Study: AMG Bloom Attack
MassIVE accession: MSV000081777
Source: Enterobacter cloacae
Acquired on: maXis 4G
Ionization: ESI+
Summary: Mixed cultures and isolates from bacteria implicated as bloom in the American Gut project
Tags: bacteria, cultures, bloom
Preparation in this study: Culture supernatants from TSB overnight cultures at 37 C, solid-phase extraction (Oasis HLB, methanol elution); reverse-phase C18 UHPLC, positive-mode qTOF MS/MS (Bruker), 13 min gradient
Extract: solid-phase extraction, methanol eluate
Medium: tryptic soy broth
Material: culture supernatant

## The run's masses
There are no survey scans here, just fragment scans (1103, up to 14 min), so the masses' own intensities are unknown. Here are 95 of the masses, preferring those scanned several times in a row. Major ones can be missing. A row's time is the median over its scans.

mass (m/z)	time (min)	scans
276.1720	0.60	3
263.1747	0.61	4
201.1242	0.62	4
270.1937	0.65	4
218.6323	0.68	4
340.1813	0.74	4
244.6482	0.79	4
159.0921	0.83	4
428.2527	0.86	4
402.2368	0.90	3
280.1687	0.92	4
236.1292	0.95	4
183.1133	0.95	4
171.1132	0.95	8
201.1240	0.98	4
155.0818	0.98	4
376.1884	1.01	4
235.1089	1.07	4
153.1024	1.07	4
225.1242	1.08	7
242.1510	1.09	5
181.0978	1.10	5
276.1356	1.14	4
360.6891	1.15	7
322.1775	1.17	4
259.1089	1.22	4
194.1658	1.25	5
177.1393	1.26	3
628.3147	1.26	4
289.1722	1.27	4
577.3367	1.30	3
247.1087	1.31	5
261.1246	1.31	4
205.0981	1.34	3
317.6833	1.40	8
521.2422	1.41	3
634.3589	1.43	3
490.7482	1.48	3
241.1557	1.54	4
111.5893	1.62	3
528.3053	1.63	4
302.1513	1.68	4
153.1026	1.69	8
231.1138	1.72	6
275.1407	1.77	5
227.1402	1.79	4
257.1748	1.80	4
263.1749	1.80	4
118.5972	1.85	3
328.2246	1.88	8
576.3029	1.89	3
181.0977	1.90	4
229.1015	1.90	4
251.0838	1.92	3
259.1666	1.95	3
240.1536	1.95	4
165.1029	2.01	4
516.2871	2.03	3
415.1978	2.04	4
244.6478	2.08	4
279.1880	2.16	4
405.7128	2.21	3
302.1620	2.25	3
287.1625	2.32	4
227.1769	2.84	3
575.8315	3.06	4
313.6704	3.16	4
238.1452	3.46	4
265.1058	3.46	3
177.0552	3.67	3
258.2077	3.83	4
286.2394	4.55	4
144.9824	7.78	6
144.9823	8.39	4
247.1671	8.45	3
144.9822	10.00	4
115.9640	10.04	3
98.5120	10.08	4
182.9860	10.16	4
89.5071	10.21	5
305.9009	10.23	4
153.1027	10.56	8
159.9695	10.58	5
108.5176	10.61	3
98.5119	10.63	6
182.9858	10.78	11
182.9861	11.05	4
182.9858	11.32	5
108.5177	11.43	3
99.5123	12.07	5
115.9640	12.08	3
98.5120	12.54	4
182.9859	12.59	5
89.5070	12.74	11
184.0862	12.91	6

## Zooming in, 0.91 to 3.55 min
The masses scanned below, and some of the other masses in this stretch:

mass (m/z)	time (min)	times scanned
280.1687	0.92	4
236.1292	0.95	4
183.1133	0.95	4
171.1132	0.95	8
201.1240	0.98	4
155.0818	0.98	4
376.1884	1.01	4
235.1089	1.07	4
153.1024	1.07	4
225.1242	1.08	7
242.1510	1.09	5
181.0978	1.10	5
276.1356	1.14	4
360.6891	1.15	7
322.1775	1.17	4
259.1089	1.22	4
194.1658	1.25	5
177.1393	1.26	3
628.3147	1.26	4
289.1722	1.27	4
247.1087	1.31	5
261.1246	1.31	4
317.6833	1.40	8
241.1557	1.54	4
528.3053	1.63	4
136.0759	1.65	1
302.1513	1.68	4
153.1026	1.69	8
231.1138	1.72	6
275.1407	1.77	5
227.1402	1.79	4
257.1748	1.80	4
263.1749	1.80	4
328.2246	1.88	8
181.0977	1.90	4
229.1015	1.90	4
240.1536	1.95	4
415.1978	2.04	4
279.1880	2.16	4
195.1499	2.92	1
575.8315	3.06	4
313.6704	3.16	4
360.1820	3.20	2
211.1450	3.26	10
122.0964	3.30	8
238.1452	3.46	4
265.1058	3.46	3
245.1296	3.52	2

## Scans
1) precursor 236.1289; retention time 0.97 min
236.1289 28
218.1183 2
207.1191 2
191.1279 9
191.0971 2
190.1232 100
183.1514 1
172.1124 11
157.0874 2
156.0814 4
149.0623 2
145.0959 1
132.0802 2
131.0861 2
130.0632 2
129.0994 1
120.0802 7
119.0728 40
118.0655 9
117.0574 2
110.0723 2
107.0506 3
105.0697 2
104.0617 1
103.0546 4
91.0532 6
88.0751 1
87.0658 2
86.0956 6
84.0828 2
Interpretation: Ion C13H18NO3+, likely [M+H]+ of C13H17NO3; structure open. Likely class: Carboxylic acids and derivatives.
Peaks: m/z 236.1289 C13H18NO3+ precursor | m/z 190.1232 C12H16NO+ loss of CH2O2 | m/z 172.1124 C12H14N+ loss of CH2O2 + H2O | m/z 120.0802 C8H10N+ loss of C5H8O3 | m/z 118.0655 C8H8N+ loss of C5H10O3 | m/z 103.0546 C8H7+ loss of C5H11NO3 | m/z 91.0532 C7H7+ loss of C6H11NO3 | m/z 86.0956 C5H12N+ loss of C8H6O3
Candidates for C13H17NO3 [M+H]+, with the chance of each: 19% CC(=O)C(C)NC(Cc1ccccc1)C(=O)O (in silico) | 81% other

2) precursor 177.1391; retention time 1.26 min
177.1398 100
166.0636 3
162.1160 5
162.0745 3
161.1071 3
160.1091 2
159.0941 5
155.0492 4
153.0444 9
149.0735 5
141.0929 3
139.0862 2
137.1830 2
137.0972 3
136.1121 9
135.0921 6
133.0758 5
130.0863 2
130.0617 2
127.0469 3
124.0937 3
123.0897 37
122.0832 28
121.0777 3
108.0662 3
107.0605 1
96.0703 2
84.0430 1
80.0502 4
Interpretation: Ion C11H17N2+, likely [M+H]+ of C11H16N2; structure open.
Peaks: m/z 177.1398 C11H17N2+ precursor | m/z 161.1071 C10H13N2+ loss of CH4 | m/z 136.1121 C9H14N+ loss of C2H3N | m/z 135.0921 C8H11N2+ loss of C3H6 | m/z 133.0758 C8H9N2+ loss of C3H8 | m/z 123.0897 C7H11N2+ loss of C4H6 | m/z 80.0502 C5H6N+ loss of C6H11N

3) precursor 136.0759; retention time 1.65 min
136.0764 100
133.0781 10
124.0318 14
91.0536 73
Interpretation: Ion formula C8H10NO+; adduct and structure open. Possibly formed in the source.
Peaks: m/z 136.0764 C8H10NO+ precursor | m/z 91.0536 C7H7+ loss of CH3NO

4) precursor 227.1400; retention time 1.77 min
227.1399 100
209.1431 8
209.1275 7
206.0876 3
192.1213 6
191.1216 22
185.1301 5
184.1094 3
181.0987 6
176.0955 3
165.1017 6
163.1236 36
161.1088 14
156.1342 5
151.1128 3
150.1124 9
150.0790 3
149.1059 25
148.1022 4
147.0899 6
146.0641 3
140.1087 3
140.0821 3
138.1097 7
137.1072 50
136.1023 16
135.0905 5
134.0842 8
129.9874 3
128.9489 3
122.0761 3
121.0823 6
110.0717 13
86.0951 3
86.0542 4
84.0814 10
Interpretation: Ion C11H19N2O3+, likely [M+H]+ of C11H18N2O3; structure open. Likely class: Diazines.
Peaks: m/z 227.1399 C11H19N2O3+ precursor | m/z 209.1275 C11H17N2O2+ loss of H2O | m/z 165.1017 C9H13N2O+ loss of C2H6O2 | m/z 163.1236 C10H15N2+ loss of CH2O2 + H2O | m/z 150.1124 C6H16NO3+ loss of C5H3N | m/z 149.1059 C9H13N2+ loss of C2H6O3 | m/z 147.0899 C9H11N2+ | m/z 137.1072 C8H13N2+ loss of C3H6O3 | m/z 135.0905 C8H11N2+ loss of C3H8O3 | m/z 86.0951 C5H12N+ loss of C6H7NO3 | m/z 84.0814 C5H10N+ loss of C6H9NO3

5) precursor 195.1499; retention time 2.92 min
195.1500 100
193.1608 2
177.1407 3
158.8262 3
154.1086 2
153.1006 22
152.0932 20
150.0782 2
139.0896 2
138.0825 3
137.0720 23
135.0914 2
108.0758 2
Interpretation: Ion formula C11H19N2O+; adduct and structure open.
Peaks: m/z 195.1500 C11H19N2O+ precursor | m/z 153.1006 C8H13N2O+ loss of C3H6 | m/z 137.0720 C7H9N2O+ loss of C4H10 | m/z 135.0914 C8H11N2+ loss of C3H8O

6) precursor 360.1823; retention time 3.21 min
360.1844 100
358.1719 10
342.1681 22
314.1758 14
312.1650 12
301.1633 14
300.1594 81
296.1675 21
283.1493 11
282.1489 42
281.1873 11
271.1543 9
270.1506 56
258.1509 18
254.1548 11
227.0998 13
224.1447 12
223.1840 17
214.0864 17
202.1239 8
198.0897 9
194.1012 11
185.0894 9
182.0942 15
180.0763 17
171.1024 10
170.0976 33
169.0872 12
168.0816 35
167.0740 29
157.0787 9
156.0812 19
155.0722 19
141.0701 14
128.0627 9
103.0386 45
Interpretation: Precursor loses H2O to 342.1681, CH2O2 to 314.1758, C2H4O2 to 300.1594, CH2O2 + H2O to 296.1675. Fragments with one fitting formula: 156.0812 C11H10N+, 141.0701 C11H9+, 103.0386 C4H7O3+.

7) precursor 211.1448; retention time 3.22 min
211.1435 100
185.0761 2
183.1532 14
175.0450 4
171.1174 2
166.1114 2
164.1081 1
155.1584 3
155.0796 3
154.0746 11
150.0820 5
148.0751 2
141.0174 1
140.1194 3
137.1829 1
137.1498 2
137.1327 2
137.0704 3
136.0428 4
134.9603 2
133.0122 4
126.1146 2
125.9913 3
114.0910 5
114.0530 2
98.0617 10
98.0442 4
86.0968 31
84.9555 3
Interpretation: Tentatively Cyclo(proline-leucine), CC(C)CC1NC(=O)C2CCCN2C1=O or a related isomer (C11H18N2O2, [M+H]+).

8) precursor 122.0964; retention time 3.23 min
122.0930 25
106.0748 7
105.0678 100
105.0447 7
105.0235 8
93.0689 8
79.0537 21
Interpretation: Ion formula C8H12N+; adduct and structure open. This scan alone may not settle the call.

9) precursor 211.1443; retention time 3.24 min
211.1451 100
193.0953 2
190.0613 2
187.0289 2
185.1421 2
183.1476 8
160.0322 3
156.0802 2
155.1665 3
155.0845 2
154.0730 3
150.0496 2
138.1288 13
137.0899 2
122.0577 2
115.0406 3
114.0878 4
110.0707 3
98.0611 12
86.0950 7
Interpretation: Tentatively Cyclo(proline-leucine), CC(C)CC1NC(=O)C2CCCN2C1=O or a related isomer (C11H18N2O2, [M+H]+). Likely class: Carboxylic acids and derivatives.
Peaks: m/z 211.1451 C11H19N2O2+ precursor | m/z 183.1476 C10H19N2O+ loss of CO | m/z 138.1288 C9H16N+ loss of C2H3NO2 | m/z 98.0611 C5H8NO+ loss of C6H11NO | m/z 86.0950 C5H12N+ loss of C6H7NO2
Candidates for C11H18N2O2 [M+H]+, with the chance of each: 43% Cyclo(proline-leucine), CC(C)CC1NC(=O)C2CCCN2C1=O | 7% CCCCC1NC(=O)C2CCCN2C1=O | 50% other

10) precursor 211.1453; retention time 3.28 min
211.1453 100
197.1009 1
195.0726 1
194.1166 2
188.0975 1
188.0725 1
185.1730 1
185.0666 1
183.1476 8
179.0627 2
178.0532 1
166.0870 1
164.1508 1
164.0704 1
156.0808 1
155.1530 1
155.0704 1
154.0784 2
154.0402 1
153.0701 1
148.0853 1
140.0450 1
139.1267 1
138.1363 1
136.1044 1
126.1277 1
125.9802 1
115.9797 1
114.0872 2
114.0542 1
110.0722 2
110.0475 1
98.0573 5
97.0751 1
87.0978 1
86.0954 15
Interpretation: Ion C11H19N2O2+, likely [M+H]+ of C11H18N2O2; structure open. Likely class: Carboxylic acids and derivatives.
Peaks: m/z 211.1453 C11H19N2O2+ precursor | m/z 194.1166 C11H16NO2+ loss of NH3 | m/z 183.1476 C10H19N2O+ loss of CO | m/z 166.0870 C9H12NO2+ loss of C2H7N | m/z 155.1530 C9H19N2+ loss of C2O2 | m/z 126.1277 C8H16N+ loss of C3H3NO2 | m/z 114.0542 C5H8NO2+ loss of C6H11N | m/z 97.0751 C5H9N2+ loss of C6H10O2 | m/z 86.0954 C5H12N+ loss of C6H7NO2
Candidates for C11H18N2O2 [M+H]+, with the chance of each: 34% Cyclo(proline-leucine), CC(C)CC1NC(=O)C2CCCN2C1=O | 5% CCCCC1NC(=O)C2CCCN2C1=O | 61% other

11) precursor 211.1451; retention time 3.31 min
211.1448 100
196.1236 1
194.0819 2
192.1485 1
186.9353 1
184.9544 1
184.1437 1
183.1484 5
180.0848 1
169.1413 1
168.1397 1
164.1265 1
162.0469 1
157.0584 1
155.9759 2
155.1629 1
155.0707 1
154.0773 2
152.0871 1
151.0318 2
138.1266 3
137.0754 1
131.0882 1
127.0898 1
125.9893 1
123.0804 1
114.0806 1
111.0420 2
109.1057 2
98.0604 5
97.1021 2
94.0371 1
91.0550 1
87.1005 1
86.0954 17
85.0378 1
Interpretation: Best ion formula, uncertain: C11H19N2O2+. Likely class: Carboxylic acids and derivatives.
Peaks: m/z 211.1448 C11H19N2O2+ precursor | m/z 183.1484 C10H19N2O+ loss of CO | m/z 138.1266 C9H16N+ loss of C2H3NO2 | m/z 123.0804 C8H11O+ loss of C3H8N2O | m/z 98.0604 C5H8NO+ loss of C6H11NO | m/z 97.1021 C7H13+ loss of C4H6N2O2 | m/z 86.0954 C5H12N+ loss of C6H7NO2 | m/z 85.0378 C3H5N2O+ loss of C8H14O
Candidates for C11H18N2O2 [M+H]+, with the chance of each: 10% Cyclo(proline-leucine), CC(C)CC1NC(=O)C2CCCN2C1=O | 90% other

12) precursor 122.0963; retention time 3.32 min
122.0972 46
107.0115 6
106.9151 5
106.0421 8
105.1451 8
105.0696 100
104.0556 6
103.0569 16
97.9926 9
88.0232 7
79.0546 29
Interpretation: Ion formula C8H12N+; adduct and structure open. This scan alone may not settle the call.
Peaks: m/z 122.0972 C8H12N+ precursor | m/z 105.0696 C8H9+ loss of NH3 | m/z 79.0546 C6H7+ loss of C2H5N

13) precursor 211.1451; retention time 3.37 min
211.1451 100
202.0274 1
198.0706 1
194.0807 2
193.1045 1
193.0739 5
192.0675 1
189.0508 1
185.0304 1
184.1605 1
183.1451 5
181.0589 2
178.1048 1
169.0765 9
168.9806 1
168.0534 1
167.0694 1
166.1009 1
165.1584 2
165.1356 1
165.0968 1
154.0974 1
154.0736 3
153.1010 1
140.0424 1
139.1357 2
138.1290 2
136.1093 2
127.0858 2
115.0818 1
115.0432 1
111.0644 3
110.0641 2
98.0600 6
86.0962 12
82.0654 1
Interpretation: Best ion formula, uncertain: C11H19N2O2+.

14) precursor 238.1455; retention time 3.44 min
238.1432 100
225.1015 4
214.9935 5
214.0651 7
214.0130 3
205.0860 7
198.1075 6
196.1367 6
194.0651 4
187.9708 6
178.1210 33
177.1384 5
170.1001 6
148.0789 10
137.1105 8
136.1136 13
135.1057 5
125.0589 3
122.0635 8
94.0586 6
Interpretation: Ion formula C13H20NO3+; adduct and structure open. This scan alone may not settle the call.

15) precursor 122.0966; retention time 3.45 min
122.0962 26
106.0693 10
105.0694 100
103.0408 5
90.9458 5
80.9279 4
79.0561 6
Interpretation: Ion formula C8H12N+; adduct and structure open. Likely class: Benzene and substituted derivatives. This scan alone may not settle the call.
Peaks: m/z 122.0962 C8H12N+ precursor | m/z 105.0694 C8H9+ loss of NH3

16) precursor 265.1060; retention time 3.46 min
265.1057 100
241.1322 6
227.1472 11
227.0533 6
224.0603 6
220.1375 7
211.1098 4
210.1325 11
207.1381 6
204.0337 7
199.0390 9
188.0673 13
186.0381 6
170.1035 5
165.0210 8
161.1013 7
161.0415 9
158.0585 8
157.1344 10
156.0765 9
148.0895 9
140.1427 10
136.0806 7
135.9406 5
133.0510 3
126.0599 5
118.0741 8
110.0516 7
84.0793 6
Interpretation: Fragments with one fitting formula: 157.1344 C8H17N2O+, 84.0793 C5H10N+.

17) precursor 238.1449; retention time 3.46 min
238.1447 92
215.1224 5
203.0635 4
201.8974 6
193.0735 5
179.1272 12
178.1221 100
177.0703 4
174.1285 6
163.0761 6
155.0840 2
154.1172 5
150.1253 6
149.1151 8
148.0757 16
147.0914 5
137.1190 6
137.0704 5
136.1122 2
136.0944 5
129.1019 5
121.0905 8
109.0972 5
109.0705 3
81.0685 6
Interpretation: Ion C13H20NO3+, likely [M+H]+ of C13H19NO3; structure open. This scan alone may not settle the call.
Peaks: m/z 238.1447 C13H20NO3+ precursor | m/z 178.1221 C11H16NO+ loss of C2H4O2 | m/z 174.1285 C12H16N+ loss of CH2O2 + H2O | m/z 163.0761 C10H11O2+ loss of C3H9NO | m/z 148.0757 C9H10NO+ loss of C4H10O2 | m/z 81.0685 C6H9+ loss of C7H11NO3

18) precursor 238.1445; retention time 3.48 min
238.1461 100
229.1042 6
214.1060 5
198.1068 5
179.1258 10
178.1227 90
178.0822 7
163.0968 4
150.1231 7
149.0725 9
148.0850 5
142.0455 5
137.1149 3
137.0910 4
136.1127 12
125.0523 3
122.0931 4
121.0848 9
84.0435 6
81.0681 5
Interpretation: Formula candidates: C13H20NO3+ 0.51. Top candidate: [M+H]+ of C13H19NO3. If C13H20NO3+: assigned product ions: 178.1227 C11H16NO+, 136.1127 C9H14N+, 121.0848 C5H13O3+, 84.0435 C4H6NO+, 81.0681 C6H9+. Precursor loses C2H4O2 to 178.1227.

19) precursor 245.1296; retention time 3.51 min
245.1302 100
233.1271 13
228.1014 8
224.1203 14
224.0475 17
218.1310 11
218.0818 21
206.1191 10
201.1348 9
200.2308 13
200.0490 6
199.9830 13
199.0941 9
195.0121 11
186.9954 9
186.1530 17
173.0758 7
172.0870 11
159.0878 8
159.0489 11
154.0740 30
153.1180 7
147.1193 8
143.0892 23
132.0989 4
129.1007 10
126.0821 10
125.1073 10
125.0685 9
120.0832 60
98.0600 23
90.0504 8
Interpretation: Ion formula C14H17N2O2+; adduct and structure open. This scan alone may not settle the call. Some main peaks are unassigned, so the spectrum may be mixed.

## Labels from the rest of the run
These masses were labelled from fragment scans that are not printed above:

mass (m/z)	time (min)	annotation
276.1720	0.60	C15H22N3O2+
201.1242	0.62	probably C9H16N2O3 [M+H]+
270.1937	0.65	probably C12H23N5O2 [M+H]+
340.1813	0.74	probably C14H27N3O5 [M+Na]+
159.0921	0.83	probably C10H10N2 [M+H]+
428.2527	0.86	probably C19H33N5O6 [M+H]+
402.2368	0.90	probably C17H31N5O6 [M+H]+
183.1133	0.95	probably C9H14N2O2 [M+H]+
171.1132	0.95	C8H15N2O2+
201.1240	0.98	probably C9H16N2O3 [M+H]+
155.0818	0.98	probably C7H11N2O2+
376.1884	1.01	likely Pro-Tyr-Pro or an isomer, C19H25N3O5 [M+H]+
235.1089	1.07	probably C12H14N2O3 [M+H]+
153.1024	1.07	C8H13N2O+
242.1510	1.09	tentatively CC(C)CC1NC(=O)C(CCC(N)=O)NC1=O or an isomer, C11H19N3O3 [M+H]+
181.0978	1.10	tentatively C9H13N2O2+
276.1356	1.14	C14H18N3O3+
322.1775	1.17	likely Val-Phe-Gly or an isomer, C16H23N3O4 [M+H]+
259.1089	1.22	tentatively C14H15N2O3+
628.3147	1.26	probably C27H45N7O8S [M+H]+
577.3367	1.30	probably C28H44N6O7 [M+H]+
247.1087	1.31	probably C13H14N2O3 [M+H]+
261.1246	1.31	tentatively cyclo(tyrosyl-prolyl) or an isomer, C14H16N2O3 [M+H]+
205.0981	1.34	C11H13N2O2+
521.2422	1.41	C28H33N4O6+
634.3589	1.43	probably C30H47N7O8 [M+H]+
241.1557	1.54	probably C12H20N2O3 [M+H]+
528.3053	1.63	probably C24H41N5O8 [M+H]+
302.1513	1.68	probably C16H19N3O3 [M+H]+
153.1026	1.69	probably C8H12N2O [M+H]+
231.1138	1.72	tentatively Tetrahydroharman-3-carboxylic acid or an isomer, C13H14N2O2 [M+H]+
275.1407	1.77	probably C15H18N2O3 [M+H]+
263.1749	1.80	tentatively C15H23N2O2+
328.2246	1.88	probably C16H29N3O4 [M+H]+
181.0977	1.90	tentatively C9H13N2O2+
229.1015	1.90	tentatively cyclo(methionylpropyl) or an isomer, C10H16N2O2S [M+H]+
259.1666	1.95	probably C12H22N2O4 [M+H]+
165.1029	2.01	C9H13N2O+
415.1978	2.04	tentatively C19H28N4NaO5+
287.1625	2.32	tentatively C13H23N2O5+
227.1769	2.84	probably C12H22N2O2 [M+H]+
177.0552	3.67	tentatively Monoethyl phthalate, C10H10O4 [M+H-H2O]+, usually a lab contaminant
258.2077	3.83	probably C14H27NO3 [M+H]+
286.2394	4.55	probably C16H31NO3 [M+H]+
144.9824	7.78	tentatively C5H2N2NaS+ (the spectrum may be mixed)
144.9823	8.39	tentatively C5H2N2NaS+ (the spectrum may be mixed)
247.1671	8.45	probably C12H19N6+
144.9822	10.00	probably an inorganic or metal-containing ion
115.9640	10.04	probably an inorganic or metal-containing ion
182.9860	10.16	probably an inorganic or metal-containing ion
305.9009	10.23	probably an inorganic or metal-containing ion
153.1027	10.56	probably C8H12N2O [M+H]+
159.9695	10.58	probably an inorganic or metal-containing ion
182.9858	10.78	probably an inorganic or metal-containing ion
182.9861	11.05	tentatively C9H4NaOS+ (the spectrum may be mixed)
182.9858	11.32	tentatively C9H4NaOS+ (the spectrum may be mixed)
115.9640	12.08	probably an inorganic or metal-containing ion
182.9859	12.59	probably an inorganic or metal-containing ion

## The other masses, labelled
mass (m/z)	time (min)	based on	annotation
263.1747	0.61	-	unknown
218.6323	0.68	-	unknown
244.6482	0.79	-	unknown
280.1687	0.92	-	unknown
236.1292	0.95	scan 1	probably C13H17NO3 [M+H]+
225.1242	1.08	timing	probably [M+H-NH3]+ of the molecule that gives 242.1510 (tentatively CC(C)CC1NC(=O)C(CCC(N)=O)NC1=O or an isomer)
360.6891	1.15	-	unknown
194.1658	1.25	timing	probably [M+NH4]+ of the molecule that gives 177.1393 (C11H16N2)
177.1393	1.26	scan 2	probably C11H16N2 [M+H]+
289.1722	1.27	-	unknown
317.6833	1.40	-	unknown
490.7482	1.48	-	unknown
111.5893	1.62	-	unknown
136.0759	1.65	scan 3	C8H10NO+
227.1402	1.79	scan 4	probably C11H18N2O3 [M+H]+
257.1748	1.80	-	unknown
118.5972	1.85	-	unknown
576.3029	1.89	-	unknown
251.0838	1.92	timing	probably [M+Na]+ of the molecule that gives 229.1015 (tentatively cyclo(methionylpropyl) or an isomer)
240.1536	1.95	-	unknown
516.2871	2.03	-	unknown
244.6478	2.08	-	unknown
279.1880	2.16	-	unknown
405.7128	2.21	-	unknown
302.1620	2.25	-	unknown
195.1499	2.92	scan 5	C11H19N2O+
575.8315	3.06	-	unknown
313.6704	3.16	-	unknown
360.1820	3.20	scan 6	unknown
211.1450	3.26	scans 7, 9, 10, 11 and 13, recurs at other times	tentatively Cyclo(proline-leucine) or an isomer, C11H18N2O2 [M+H]+ (perhaps background, or a peak's tail)
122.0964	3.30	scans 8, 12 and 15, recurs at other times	probably C8H12N+ (perhaps background, or a peak's tail)
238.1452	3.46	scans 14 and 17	probably C13H19NO3 [M+H]+
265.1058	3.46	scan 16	unknown
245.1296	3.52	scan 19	probably C14H17N2O2+ (the spectrum may be mixed)
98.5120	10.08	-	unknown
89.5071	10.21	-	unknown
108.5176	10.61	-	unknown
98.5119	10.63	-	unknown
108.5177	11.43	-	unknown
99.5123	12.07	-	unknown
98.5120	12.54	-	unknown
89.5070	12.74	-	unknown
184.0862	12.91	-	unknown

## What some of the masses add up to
- At 1.09 min, 2 masses probably come from one molecule, tentatively CC(C)CC1NC(=O)C(CCC(N)=O)NC1=O or an isomer (C11H19N3O3): 242.1510 [M+H]+ and 225.1242 [M+H-NH3]+.
- At 1.26 min, 2 masses probably come from one molecule, C11H16N2: 177.1393 [M+H]+ and 194.1658 [M+NH4]+.
- At 1.90 min, 2 masses probably come from one molecule, tentatively cyclo(methionylpropyl) or an isomer (C10H16N2O2S): 229.1015 [M+H]+ and 251.0838 [M+Na]+.